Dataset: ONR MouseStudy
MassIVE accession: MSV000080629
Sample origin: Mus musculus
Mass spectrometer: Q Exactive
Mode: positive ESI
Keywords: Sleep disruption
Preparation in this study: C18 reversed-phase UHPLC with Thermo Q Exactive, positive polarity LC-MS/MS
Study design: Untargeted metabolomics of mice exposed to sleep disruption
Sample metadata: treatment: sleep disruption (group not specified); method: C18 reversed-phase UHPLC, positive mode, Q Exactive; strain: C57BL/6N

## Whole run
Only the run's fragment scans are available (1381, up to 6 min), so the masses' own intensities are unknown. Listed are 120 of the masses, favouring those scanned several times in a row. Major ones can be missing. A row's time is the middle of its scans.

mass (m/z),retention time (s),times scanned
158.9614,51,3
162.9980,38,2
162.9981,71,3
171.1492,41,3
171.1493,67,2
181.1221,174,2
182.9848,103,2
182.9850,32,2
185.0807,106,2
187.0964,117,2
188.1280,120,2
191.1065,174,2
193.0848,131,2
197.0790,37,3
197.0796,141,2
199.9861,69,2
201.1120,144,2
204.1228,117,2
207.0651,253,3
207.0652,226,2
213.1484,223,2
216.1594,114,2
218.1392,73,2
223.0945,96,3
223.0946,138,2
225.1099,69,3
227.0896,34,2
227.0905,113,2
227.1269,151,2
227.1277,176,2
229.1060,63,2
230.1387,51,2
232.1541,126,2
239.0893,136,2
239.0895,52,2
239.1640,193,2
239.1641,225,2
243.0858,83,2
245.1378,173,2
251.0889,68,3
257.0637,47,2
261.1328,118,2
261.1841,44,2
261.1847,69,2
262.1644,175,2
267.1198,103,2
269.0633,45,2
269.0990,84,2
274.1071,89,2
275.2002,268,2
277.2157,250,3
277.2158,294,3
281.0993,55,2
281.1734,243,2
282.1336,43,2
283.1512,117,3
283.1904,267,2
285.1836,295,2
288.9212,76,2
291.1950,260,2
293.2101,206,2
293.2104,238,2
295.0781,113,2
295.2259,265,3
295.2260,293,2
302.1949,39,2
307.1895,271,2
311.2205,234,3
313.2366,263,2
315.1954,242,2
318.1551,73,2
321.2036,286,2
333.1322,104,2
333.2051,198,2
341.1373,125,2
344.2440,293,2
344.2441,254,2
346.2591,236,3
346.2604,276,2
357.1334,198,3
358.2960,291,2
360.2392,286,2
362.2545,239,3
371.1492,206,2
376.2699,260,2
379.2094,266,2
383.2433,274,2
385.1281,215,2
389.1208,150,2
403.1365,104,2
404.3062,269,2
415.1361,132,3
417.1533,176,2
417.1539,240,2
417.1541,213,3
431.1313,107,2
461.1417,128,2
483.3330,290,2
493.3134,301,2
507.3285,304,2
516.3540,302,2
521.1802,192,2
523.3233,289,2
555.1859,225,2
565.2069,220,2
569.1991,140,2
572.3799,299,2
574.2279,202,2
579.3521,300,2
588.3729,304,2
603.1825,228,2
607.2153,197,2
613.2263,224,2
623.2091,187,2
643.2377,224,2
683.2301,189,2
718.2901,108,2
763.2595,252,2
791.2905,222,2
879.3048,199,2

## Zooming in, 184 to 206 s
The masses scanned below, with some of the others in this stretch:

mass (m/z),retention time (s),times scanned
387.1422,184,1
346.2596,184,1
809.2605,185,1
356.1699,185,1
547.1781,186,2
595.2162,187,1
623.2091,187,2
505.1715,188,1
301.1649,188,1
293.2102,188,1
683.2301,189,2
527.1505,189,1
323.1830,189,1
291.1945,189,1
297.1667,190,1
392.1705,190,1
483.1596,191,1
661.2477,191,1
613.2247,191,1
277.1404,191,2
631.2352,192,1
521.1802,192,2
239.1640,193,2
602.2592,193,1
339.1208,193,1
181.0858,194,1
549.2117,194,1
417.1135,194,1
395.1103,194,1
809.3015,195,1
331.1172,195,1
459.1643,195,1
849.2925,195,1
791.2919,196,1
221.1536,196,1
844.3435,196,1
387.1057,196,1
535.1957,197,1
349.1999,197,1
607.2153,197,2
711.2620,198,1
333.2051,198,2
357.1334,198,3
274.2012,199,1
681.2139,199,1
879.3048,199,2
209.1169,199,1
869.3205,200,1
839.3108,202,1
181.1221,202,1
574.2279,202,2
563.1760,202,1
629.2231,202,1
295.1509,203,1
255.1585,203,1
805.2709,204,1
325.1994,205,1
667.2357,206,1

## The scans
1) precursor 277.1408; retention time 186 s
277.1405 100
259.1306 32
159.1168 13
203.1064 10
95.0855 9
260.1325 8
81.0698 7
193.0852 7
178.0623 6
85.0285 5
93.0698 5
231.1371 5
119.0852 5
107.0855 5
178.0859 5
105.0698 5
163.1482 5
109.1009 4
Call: Tentative composition C14H22NaO4+.
Peak assignments:
- 277.1405: precursor
- 259.1306: C14H20NaO3+ (H2O lost)
- 231.1371: C13H20NaO2+ (CH2O2 lost)
- 203.1064: C13H15O2+
- 193.0852: C11H13O3+
- 163.1482: C12H19+
- 159.1168: C12H15+
- 119.0852: C9H11+
- 109.1009: C8H13+
- 107.0855: C8H11+
- 105.0698: C8H9+
- 95.0855: C7H11+
- 93.0698: C7H9+
- 85.0285: C4H5O2+
- 81.0698: C6H9+

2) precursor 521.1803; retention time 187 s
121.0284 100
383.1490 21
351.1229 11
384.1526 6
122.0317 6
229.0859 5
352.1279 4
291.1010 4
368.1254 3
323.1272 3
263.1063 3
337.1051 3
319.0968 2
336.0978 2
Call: The ion is C29H29O9+. A better scan would help confirm this.
Peak assignments:
- 383.1490: C22H23O6+
- 351.1229: C21H19O5+
- 229.0859: C14H13O3+
- 121.0284: C7H5O2+

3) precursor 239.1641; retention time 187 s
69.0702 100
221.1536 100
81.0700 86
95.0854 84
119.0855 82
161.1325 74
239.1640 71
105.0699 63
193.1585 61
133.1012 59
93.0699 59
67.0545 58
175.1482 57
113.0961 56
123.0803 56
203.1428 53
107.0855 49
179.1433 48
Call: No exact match. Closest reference: FA 18:3;O ([M+H]+ 295.2268), shifted by -56.0626 (-C4H8). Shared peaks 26, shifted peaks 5. Likely C14H22O3, observed as [M+H]+. The link is tentative.
Peak assignments:
- 239.1640: precursor
- 221.1536: C14H21O2+ (H2O lost)
- 179.1433: C12H19O+ (C2H4O2 lost)
- 161.1325: C12H17+ (C2H6O3 lost)
- 133.1012: C10H13+
- 123.0803: C8H11O+
- 119.0855: C9H11+
- 113.0961: C7H13O+
- 107.0855: C8H11+
- 105.0699: C8H9+
- 95.0854: C7H11+
- 93.0699: C7H9+
- 81.0700: C6H9+
- 69.0702: C5H9+
- 67.0545: C5H7+

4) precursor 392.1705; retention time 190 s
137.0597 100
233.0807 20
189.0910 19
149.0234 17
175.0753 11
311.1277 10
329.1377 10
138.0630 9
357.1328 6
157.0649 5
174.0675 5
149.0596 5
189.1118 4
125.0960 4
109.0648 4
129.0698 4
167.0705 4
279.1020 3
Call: Tentative: Nortrachelogenin (C20H22O7, [M+NH4]+), COc1cc(CC2COC(=O)C2(O)Cc2ccc(O)c(OC)c2)ccc1O, or a close isomer.
Peak assignments:
- 357.1328: C20H21O6+ (H2O + NH3 lost)
- 329.1377: C19H21O5+ (CH5NO2 lost)
- 311.1277: C19H19O4+
- 279.1020: C18H15O3+
- 233.0807: C13H13O4+
- 189.0910: C12H13O2+
- 175.0753: C11H11O2+
- 157.0649: C11H9O+
- 149.0596: C9H9O2+
- 137.0597: C8H9O2+
- 129.0698: C10H9+

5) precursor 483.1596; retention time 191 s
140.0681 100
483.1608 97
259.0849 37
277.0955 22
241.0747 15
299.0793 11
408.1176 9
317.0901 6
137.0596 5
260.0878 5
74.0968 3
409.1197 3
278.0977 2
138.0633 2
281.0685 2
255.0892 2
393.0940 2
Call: The ion is C24H28NaO9+. This ion alone may not settle the call. Some main peaks are unassigned, so the spectrum may be mixed.

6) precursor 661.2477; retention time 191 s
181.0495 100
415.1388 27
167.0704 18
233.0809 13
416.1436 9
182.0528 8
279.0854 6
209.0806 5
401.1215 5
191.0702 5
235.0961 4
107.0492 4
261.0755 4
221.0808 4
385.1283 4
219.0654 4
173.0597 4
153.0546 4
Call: Ion C33H41O14+, likely [M+H]+ of C33H40O14; structure open. Class: Furanoid lignans.
Peak assignments:
- 415.1388: C22H23O8+
- 401.1215: C21H21O8+
- 385.1283: C21H21O7+
- 279.0854: C14H15O6+
- 261.0755: C14H13O5+
- 235.0961: C13H15O4+
- 233.0809: C13H13O4+
- 221.0808: C12H13O4+
- 209.0806: C11H13O4+
- 191.0702: C11H11O3+
- 181.0495: C9H9O4+
- 167.0704: C9H11O3+
- 107.0492: C7H7O+

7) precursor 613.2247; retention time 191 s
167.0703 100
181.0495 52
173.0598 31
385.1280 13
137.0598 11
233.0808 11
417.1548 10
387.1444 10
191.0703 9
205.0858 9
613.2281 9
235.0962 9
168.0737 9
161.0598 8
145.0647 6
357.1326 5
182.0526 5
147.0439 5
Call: Tentative composition C32H37O12+. Class: Furanoid lignans.
Peak assignments:
- 613.2281: precursor
- 417.1548: C22H25O8+
- 387.1444: C21H23O7+
- 385.1280: C21H21O7+
- 357.1326: C20H21O6+
- 235.0962: C13H15O4+
- 233.0808: C13H13O4+
- 205.0858: C12H13O3+
- 191.0703: C11H11O3+
- 181.0495: C9H9O4+
- 173.0598: C11H9O2+
- 167.0703: C9H11O3+
- 161.0598: C10H9O2+
- 147.0439: C9H7O2+
- 145.0647: C10H9O+
- 137.0598: C8H9O2+

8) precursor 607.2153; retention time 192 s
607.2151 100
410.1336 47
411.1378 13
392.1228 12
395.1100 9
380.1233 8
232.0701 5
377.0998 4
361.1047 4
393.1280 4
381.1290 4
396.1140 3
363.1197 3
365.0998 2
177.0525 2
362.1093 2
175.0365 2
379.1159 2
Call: Ion C31H36NaO11+, likely [M+Na]+ of C31H36O11; structure open. Class: 2-arylbenzofuran flavonoids.
Peak assignments:
- 607.2151: precursor
- 363.1197: C20H20NaO5+
- 232.0701: C11H13NaO4+•
- 177.0525: C8H10NaO3+
Ranked candidates for C31H36O11 [M+Na]+:
- 47% buddlenol B, COc1cc(C(O)C(CO)Oc2c(OC)cc(C3Oc4c(OC)cc(C=CCO)cc4C3CO)cc2OC)ccc1O
- 53% none of these

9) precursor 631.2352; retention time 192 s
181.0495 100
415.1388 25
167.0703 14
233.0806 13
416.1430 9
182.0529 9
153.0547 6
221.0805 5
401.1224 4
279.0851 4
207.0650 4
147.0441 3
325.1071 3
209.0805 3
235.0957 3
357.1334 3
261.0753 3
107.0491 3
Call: Tentatively COc1cc(C(O)C(CO)Oc2c(OC)cc(C3OCC(C(=O)c4cc(OC)c(O)c(OC)c4)C3CO)cc2OC)ccc1O or a related isomer (C32H38O13, [M+H]+). Class: Furanoid lignans.
Peak assignments:
- 415.1388: C22H23O8+
- 401.1224: C21H21O8+
- 279.0851: C14H15O6+
- 233.0806: C13H13O4+
- 221.0805: C12H13O4+
- 181.0495: C9H9O4+
- 167.0703: C9H11O3+
- 153.0547: C8H9O3+
Ranked candidates for C32H38O13 [M+H]+:
- 25% COc1cc(C(O)C(CO)Oc2c(OC)cc(C3OCC(C(=O)c4cc(OC)c(O)c(OC)c4)C3CO)cc2OC)ccc1O
- 75% none of these

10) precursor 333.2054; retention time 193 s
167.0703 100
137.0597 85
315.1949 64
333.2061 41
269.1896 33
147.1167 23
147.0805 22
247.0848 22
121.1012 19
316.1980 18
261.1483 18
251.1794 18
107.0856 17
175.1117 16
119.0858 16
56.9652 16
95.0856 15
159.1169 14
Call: The ion is C20H29O4+.
Peak assignments:
- 333.2061: precursor
- 315.1949: C20H27O3+ (H2O lost)
- 269.1896: C19H25O+ (CH2O2 + H2O lost)
- 261.1483: C16H21O3+ (C4H8O lost)
- 251.1794: C19H23+
- 175.1117: C12H15O+
- 167.0703: C9H11O3+
- 159.1169: C12H15+
- 147.1167: C11H15+
- 147.0805: C10H11O+
- 137.0597: C8H9O2+
- 121.1012: C9H13+
- 119.0858: C9H11+
- 107.0856: C8H11+
- 95.0856: C7H11+

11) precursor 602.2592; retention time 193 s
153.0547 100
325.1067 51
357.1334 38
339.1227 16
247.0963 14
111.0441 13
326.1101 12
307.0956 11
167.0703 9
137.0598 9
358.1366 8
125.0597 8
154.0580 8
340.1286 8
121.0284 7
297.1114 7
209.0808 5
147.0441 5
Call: Comes out with scan 8, and the two masses fit one molecule, C31H36O11, as [M+Na]+ there and [M+NH4]+ here. So this ion is probably C31H40NO11+.
Peak assignments:
- 357.1334: C20H21O6+
- 339.1227: C20H19O5+
- 325.1067: C19H17O5+
- 307.0956: C19H15O4+
- 297.1114: C18H17O4+
- 247.0963: C14H15O4+
- 209.0808: C11H13O4+
- 167.0703: C9H11O3+
- 153.0547: C8H9O3+
- 147.0441: C9H7O2+
- 137.0598: C8H9O2+
- 125.0597: C7H9O2+
- 121.0284: C7H5O2+
- 111.0441: C6H7O2+
Ranked candidates for C31H36O11 [M+NH4]+:
- 19% buddlenol B, COc1cc(C(O)C(CO)Oc2c(OC)cc(C3Oc4c(OC)cc(C=CCO)cc4C3CO)cc2OC)ccc1O
- 4% COC1=CC2(C=C(OC)C1=O)C(CO)C(c1ccc(O)c(OC)c1)OC2C(CO)Oc1ccc(C=CCO)cc1OC
- 4% Hedyotol C, COc1cc(C(O)C(CO)Oc2c(OC)cc(C3OCC4C(c5ccc(O)c(OC)c5)OCC34)cc2OC)ccc1O
- 73% none of these

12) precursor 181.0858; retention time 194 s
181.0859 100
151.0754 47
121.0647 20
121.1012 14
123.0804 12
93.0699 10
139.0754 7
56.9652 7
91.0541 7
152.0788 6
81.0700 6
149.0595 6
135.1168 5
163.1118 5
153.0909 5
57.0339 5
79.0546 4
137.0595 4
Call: Ion C10H13O3+, likely [M+H]+ of C10H12O3; structure open.
Peak assignments:
- 181.0859: precursor
- 153.0909: C9H13O2+ (CO lost)
- 151.0754: C9H11O2+ (CH2O lost)
- 149.0595: C9H9O2+ (CH4O lost)
- 139.0754: C8H11O2+ (C2H2O lost)
- 137.0595: C8H9O2+ (C2H4O lost)
- 123.0804: C8H11O+ (C2H2O2 lost)
- 121.0647: C8H9O+ (C2H4O2 lost)
- 93.0699: C7H9+ (C3H4O3 lost)
- 91.0541: C7H7+ (C3H6O3 lost)
- 81.0700: C6H9+
- 79.0546: C6H7+
- 57.0339: C3H5O+

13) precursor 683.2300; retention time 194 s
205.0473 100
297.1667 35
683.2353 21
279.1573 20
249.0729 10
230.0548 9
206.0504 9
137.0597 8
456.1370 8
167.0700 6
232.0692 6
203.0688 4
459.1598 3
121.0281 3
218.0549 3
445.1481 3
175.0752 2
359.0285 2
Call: Appears at about the same time as scan 6, and together they fit one molecule, C33H40O14, as [M+H]+ there and [M+Na]+ here. The ion is then C33H40NaO14+.
Peak assignments:
- 683.2353: precursor
- 297.1667: C14H26NaO5+
- 249.0729: C11H14NaO5+
- 205.0473: C9H10NaO4+
- 167.0700: C9H11O3+
- 137.0597: C8H9O2+

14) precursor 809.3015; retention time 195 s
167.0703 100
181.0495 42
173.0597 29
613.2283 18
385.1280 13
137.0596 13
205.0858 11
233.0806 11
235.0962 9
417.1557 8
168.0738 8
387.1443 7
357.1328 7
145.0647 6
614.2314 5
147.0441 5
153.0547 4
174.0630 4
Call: Ion C42H49O16+, likely [M+H]+ of C42H48O16; structure open.
Peak assignments:
- 613.2283: C32H37O12+
- 417.1557: C22H25O8+
- 387.1443: C21H23O7+
- 385.1280: C21H21O7+
- 357.1328: C20H21O6+
- 235.0962: C13H15O4+
- 233.0806: C13H13O4+
- 205.0858: C12H13O3+
- 181.0495: C9H9O4+
- 173.0597: C11H9O2+
- 167.0703: C9H11O3+
- 153.0547: C8H9O3+
- 147.0441: C9H7O2+
- 145.0647: C10H9O+
- 137.0596: C8H9O2+

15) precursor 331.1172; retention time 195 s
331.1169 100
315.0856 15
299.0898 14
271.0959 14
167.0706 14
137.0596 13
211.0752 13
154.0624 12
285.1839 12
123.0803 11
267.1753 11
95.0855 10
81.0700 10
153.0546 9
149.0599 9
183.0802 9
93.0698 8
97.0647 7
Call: The ion is C18H19O6+.
Peak assignments:
- 331.1169: precursor
- 315.0856: C17H15O6+ (CH4 lost)
- 299.0898: C17H15O5+ (CH4O lost)
- 271.0959: C16H15O4+ (C2H4O2 lost)
- 211.0752: C14H11O2+
- 183.0802: C13H11O+
- 167.0706: C9H11O3+
- 154.0624: C8H10O3+•
- 153.0546: C8H9O3+
- 149.0599: C9H9O2+
- 137.0596: C8H9O2+
- 123.0803: C8H11O+
- 97.0647: C6H9O+
- 95.0855: C7H11+
- 93.0698: C7H9+
- 81.0700: C6H9+

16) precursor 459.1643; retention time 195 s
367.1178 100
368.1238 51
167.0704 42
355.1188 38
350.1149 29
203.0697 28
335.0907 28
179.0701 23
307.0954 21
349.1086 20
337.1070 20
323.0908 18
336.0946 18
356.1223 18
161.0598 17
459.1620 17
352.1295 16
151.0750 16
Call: The ion is C24H27O9+.
Peak assignments:
- 459.1620: precursor
- 368.1238: C21H20O6+•
- 367.1178: C21H19O6+ (C3H8O3 lost)
- 355.1188: C20H19O6+
- 352.1295: C21H20O5+•
- 350.1149: C21H18O5+•
- 349.1086: C21H17O5+
- 337.1070: C20H17O5+
- 323.0908: C19H15O5+
- 307.0954: C19H15O4+
- 203.0697: C12H11O3+
- 179.0701: C10H11O3+
- 167.0704: C9H11O3+
- 161.0598: C10H9O2+
- 151.0750: C9H11O2+

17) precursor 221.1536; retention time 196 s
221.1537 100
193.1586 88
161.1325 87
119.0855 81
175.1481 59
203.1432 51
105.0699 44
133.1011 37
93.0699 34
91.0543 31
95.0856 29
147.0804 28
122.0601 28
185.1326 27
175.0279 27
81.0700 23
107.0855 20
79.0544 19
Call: Elutes with scan 3, and the two masses fit one molecule, C14H22O3, as [M+H]+ there and [M+H-H2O]+ here. That would make the ion C14H21O2+.
Peak assignments:
- 221.1537: precursor
- 203.1432: C14H19O+ (H2O lost)
- 193.1586: C13H21O+ (CO lost)
- 185.1326: C14H17+ (2 H2O lost)
- 175.1481: C13H19+ (CH2O2 lost)
- 161.1325: C12H17+ (C2H4O2 lost)
- 147.0804: C10H11O+ (C4H10O lost)
- 133.1011: C10H13+ (C4H8O2 lost)
- 119.0855: C9H11+
- 107.0855: C8H11+
- 105.0699: C8H9+
- 95.0856: C7H11+
- 93.0699: C7H9+
- 91.0543: C7H7+
- 81.0700: C6H9+
- 79.0544: C6H7+

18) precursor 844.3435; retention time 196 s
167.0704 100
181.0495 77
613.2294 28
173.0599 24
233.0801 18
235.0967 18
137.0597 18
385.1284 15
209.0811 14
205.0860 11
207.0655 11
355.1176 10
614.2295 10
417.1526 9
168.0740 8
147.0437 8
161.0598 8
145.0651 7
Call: Tentative composition C42H54NO17+. This ion alone may not settle the call.
Peak assignments:
- 614.2295: C24H40NO17+
- 613.2294: C32H37O12+
- 417.1526: C22H25O8+
- 385.1284: C21H21O7+
- 355.1176: C20H19O6+
- 235.0967: C13H15O4+
- 233.0801: C13H13O4+
- 209.0811: C11H13O4+
- 207.0655: C11H11O4+
- 205.0860: C12H13O3+
- 181.0495: C9H9O4+
- 173.0599: C11H9O2+
- 167.0704: C9H11O3+
- 161.0598: C10H9O2+
- 147.0437: C9H7O2+
- 145.0651: C10H9O+
- 137.0597: C8H9O2+

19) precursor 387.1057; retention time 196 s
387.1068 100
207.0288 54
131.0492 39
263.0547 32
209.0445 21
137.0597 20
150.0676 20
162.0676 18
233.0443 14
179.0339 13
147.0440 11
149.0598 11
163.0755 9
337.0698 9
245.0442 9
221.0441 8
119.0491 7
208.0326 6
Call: Ion C20H19O8+, likely [M+H]+ of C20H18O8; structure open. Class: Coumarinolignans.
Peak assignments:
- 387.1068: precursor
- 337.0698: C19H13O6+
- 263.0547: C13H11O6+
- 245.0442: C13H9O5+
- 233.0443: C12H9O5+
- 221.0441: C11H9O5+
- 209.0445: C10H9O5+
- 207.0288: C10H7O5+
- 179.0339: C9H7O4+
- 163.0755: C10H11O2+
- 162.0676: C10H10O2+•
- 150.0676: C9H10O2+•
- 149.0598: C9H9O2+
- 147.0440: C9H7O2+
- 137.0597: C8H9O2+
- 131.0492: C9H7O+
- 119.0491: C8H7O+
Ranked candidates for C20H18O8 [M+H]+:
- 13% Cleomiscosin B, COc1cc(C2Oc3c(c(OC)cc4ccc(=O)oc34)OC2CO)ccc1O
- 12% Cleomiscosin A, COc1cc(C2Oc3c(OC)cc4ccc(=O)oc4c3OC2CO)ccc1O
- 75% none of these

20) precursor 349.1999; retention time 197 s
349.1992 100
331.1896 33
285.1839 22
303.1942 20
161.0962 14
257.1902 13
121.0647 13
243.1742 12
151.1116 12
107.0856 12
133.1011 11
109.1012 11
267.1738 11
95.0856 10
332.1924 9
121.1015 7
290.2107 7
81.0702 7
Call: The ion is C20H29O5+.
Peak assignments:
- 349.1992: precursor
- 331.1896: C20H27O4+ (H2O lost)
- 303.1942: C19H27O3+ (CH2O2 lost)
- 285.1839: C19H25O2+ (CH2O2 + H2O lost)
- 267.1738: C19H23O+
- 257.1902: C18H25O+ (C2H4O4 lost)
- 243.1742: C17H23O+
- 161.0962: C11H13O+
- 151.1116: C10H15O+
- 133.1011: C10H13+
- 121.1015: C9H13+
- 121.0647: C8H9O+
- 109.1012: C8H13+
- 107.0856: C8H11+
- 95.0856: C7H11+
- 81.0702: C6H9+

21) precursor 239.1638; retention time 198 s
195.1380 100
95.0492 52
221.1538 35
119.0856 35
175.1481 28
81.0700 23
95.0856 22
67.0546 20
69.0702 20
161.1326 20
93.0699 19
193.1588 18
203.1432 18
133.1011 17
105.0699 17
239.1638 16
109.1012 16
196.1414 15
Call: The ion is C14H23O3+.
Peak assignments:
- 239.1638: precursor
- 221.1538: C14H21O2+ (H2O lost)
- 203.1432: C14H19O+ (2 H2O lost)
- 195.1380: C12H19O2+ (C2H4O lost)
- 193.1588: C13H21O+ (CH2O2 lost)
- 175.1481: C13H19+ (CH2O2 + H2O lost)
- 161.1326: C12H17+ (C2H6O3 lost)
- 133.1011: C10H13+
- 119.0856: C9H11+
- 109.1012: C8H13+
- 105.0699: C8H9+
- 95.0856: C7H11+
- 95.0492: C6H7O+
- 93.0699: C7H9+
- 81.0700: C6H9+
- 69.0702: C5H9+
- 67.0546: C5H7+

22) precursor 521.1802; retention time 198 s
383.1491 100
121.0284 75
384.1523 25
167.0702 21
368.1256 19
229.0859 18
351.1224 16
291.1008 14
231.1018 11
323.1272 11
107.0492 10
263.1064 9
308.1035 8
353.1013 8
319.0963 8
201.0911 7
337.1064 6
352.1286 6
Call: Ion C29H29O9+, likely [M+H]+ of C29H28O9; structure open.
Peak assignments:
- 383.1491: C22H23O6+
- 368.1256: C21H20O6+•
- 353.1013: C20H17O6+
- 351.1224: C21H19O5+
- 337.1064: C20H17O5+
- 323.1272: C20H19O4+
- 319.0963: C20H15O4+
- 291.1008: C19H15O3+
- 263.1064: C18H15O2+
- 231.1018: C14H15O3+
- 229.0859: C14H13O3+
- 201.0911: C13H13O2+
- 167.0702: C9H11O3+
- 121.0284: C7H5O2+
- 107.0492: C7H7O+

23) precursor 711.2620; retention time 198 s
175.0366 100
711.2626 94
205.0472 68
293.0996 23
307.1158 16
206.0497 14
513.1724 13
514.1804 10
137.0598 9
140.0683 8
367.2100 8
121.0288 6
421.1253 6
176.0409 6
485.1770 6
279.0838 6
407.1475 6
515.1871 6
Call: Ion C35H44NaO14+, likely [M+Na]+ of C35H44O14; structure open.
Peak assignments:
- 711.2626: precursor
- 515.1871: C25H32NaO10+
- 485.1770: C24H30NaO9+
- 293.0996: C13H18NaO6+
- 279.0838: C12H16NaO6+
- 205.0472: C9H10NaO4+
- 175.0366: C8H8NaO3+
- 137.0598: C8H9O2+
- 121.0288: C7H5O2+

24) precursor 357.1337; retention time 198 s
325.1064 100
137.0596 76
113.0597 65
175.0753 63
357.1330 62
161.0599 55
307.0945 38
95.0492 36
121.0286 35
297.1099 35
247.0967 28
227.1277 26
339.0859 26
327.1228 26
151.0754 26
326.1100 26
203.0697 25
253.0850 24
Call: Tentative composition C20H21O6+.
Peak assignments:
- 357.1330: precursor
- 327.1228: C19H19O5+ (CH2O lost)
- 325.1064: C19H17O5+ (CH4O lost)
- 307.0945: C19H15O4+
- 253.0850: C16H13O3+
- 247.0967: C14H15O4+
- 203.0697: C12H11O3+
- 175.0753: C11H11O2+
- 161.0599: C10H9O2+
- 151.0754: C9H11O2+
- 137.0596: C8H9O2+
- 121.0286: C7H5O2+
- 113.0597: C6H9O2+
- 95.0492: C6H7O+

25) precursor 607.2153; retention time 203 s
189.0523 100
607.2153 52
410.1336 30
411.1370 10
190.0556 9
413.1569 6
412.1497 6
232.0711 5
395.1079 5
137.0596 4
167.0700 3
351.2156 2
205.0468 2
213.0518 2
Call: Tentative composition C31H36NaO11+. A better scan would help confirm this.
Peak assignments:
- 607.2153: precursor
- 395.1079: C20H20NaO7+
- 189.0523: C9H10NaO3+
- 137.0596: C8H9O2+
Ranked candidates for C31H36O11 [M+Na]+:
- 7% Hedyotol C, COc1cc(C(O)C(CO)Oc2c(OC)cc(C3OCC4C(c5ccc(O)c(OC)c5)OCC34)cc2OC)ccc1O
- 5% Ficusesquilignan A, COc1cc(C(O)C(CO)Oc2ccc(C3OCC4C(c5cc(OC)c(O)c(OC)c5)OCC34)cc2OC)ccc1O
- 3% COc1cc(C(O)C(CO)Oc2cc(C3OCC4C(c5cc(CO)c(O)c(CO)c5)OCC34)ccc2OC)ccc1O
- 3% COc1cc(C2OCC3C(c4cc(OC)c(OC(CO)C(O)c5cccc(O)c5OC)c(OC)c4)OCC23)ccc1O
- 82% none of these

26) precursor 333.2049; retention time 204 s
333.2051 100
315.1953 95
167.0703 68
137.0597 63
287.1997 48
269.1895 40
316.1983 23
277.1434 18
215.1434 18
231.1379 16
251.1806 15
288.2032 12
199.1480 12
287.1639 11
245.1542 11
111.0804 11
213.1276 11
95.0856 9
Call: The ion is C20H29O4+.
Peak assignments:
- 333.2051: precursor
- 315.1953: C20H27O3+ (H2O lost)
- 287.1997: C19H27O2+ (CH2O2 lost)
- 287.1639: C18H23O3+ (C2H6O lost)
- 277.1434: C16H21O4+ (C4H8 lost)
- 269.1895: C19H25O+ (CH2O2 + H2O lost)
- 251.1806: C19H23+
- 245.1542: C16H21O2+ (C4H8O2 lost)
- 231.1379: C15H19O2+
- 215.1434: C15H19O+
- 213.1276: C15H17O+
- 199.1480: C15H19+
- 167.0703: C9H11O3+
- 137.0597: C8H9O2+
- 111.0804: C7H11O+
- 95.0856: C7H11+

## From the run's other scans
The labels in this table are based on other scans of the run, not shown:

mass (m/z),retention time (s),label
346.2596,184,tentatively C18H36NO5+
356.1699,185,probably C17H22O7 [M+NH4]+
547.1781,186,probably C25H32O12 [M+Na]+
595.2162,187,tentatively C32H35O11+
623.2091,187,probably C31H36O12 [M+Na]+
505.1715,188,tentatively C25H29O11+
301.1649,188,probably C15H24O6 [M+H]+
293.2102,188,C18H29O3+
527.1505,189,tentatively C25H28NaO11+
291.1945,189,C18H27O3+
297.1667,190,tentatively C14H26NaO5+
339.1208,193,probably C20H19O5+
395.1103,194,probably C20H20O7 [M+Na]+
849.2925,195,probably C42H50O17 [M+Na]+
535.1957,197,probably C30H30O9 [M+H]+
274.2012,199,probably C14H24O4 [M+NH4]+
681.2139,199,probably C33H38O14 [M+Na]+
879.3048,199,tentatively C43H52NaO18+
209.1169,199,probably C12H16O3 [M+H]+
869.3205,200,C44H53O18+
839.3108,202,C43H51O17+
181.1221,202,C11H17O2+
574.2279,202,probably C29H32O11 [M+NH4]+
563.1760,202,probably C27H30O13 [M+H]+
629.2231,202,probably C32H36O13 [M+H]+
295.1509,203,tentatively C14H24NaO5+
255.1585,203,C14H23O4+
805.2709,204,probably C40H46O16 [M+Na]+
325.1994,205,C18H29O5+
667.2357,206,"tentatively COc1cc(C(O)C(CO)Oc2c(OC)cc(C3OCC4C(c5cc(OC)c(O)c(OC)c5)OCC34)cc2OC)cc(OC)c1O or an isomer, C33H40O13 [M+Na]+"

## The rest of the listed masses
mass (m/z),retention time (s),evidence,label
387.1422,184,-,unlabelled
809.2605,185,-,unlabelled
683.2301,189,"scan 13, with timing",probably [M+Na]+ of the molecule that gives 661.2477 (C33H40O14)
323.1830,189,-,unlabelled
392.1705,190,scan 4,"tentatively Nortrachelogenin or an isomer, C20H22O7 [M+NH4]+"
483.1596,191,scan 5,probably C24H28NaO9+ (the spectrum may be mixed)
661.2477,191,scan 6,probably C33H40O14 [M+H]+
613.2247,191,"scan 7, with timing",probably [M+H-H2O]+ of the molecule that gives 631.2352 (C32H38O13)
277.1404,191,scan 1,tentatively C14H22NaO4+
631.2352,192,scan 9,"tentatively COc1cc(C(O)C(CO)Oc2c(OC)cc(C3OCC(C(=O)c4cc(OC)c(O)c(OC)c4)C3CO)cc2OC)ccc1O or an isomer, C32H38O13 [M+H]+"
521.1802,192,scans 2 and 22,probably C29H28O9 [M+H]+
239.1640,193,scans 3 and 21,probably C14H22O3 [M+H]+
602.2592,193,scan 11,probably C31H36O11 [M+NH4]+
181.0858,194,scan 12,probably C10H12O3 [M+H]+
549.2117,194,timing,probably [M+H-2H2O]+ of the molecule that gives 602.2592 (C31H36O11)
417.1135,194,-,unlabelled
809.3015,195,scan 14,probably C42H48O16 [M+H]+
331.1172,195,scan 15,C18H19O6+
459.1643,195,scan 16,C24H27O9+
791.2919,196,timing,probably [M+H-H2O]+ of the molecule that gives 809.3015 (C42H48O16)
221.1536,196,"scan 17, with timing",probably [M+H-H2O]+ of the molecule that gives 239.1640 (C14H22O3)
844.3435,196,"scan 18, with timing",probably [M+NH4]+ of the molecule that gives 849.2925 (C42H50O17)
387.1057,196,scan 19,probably C20H18O8 [M+H]+
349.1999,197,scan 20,C20H29O5+
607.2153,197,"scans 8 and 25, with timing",probably [M+Na]+ of the molecule that gives 602.2592 (C31H36O11)
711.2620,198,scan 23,probably C35H44O14 [M+Na]+
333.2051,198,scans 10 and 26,C20H29O4+
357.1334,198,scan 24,tentatively C20H21O6+

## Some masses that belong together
- At 191 s, 2 masses probably come from one molecule, C33H40O14: 661.2477 [M+H]+ and 683.2301 [M+Na]+.
- At 192 s, 2 masses probably come from one molecule, tentatively COc1cc(C(O)C(CO)Oc2c(OC)cc(C3OCC(C(=O)c4cc(OC)c(O)c(OC)c4)C3CO)cc2OC)ccc1O or an isomer (C32H38O13): 631.2352 [M+H]+ and 613.2247 [M+H-H2O]+.
- At 193 s, 2 masses probably come from one molecule, C14H22O3: 239.1640 [M+H]+ and 221.1536 [M+H-H2O]+.
- At 193 s, 3 masses probably come from one molecule, C31H36O11: 602.2592 [M+NH4]+, 607.2153 [M+Na]+ and 549.2117 [M+H-2H2O]+.
- At 195 s, 2 masses probably come from one molecule, C42H48O16: 809.3015 [M+H]+ and 791.2919 [M+H-H2O]+.
- At 195 s, 2 masses probably come from one molecule, C42H50O17: 849.2925 [M+Na]+ and 844.3435 [M+NH4]+.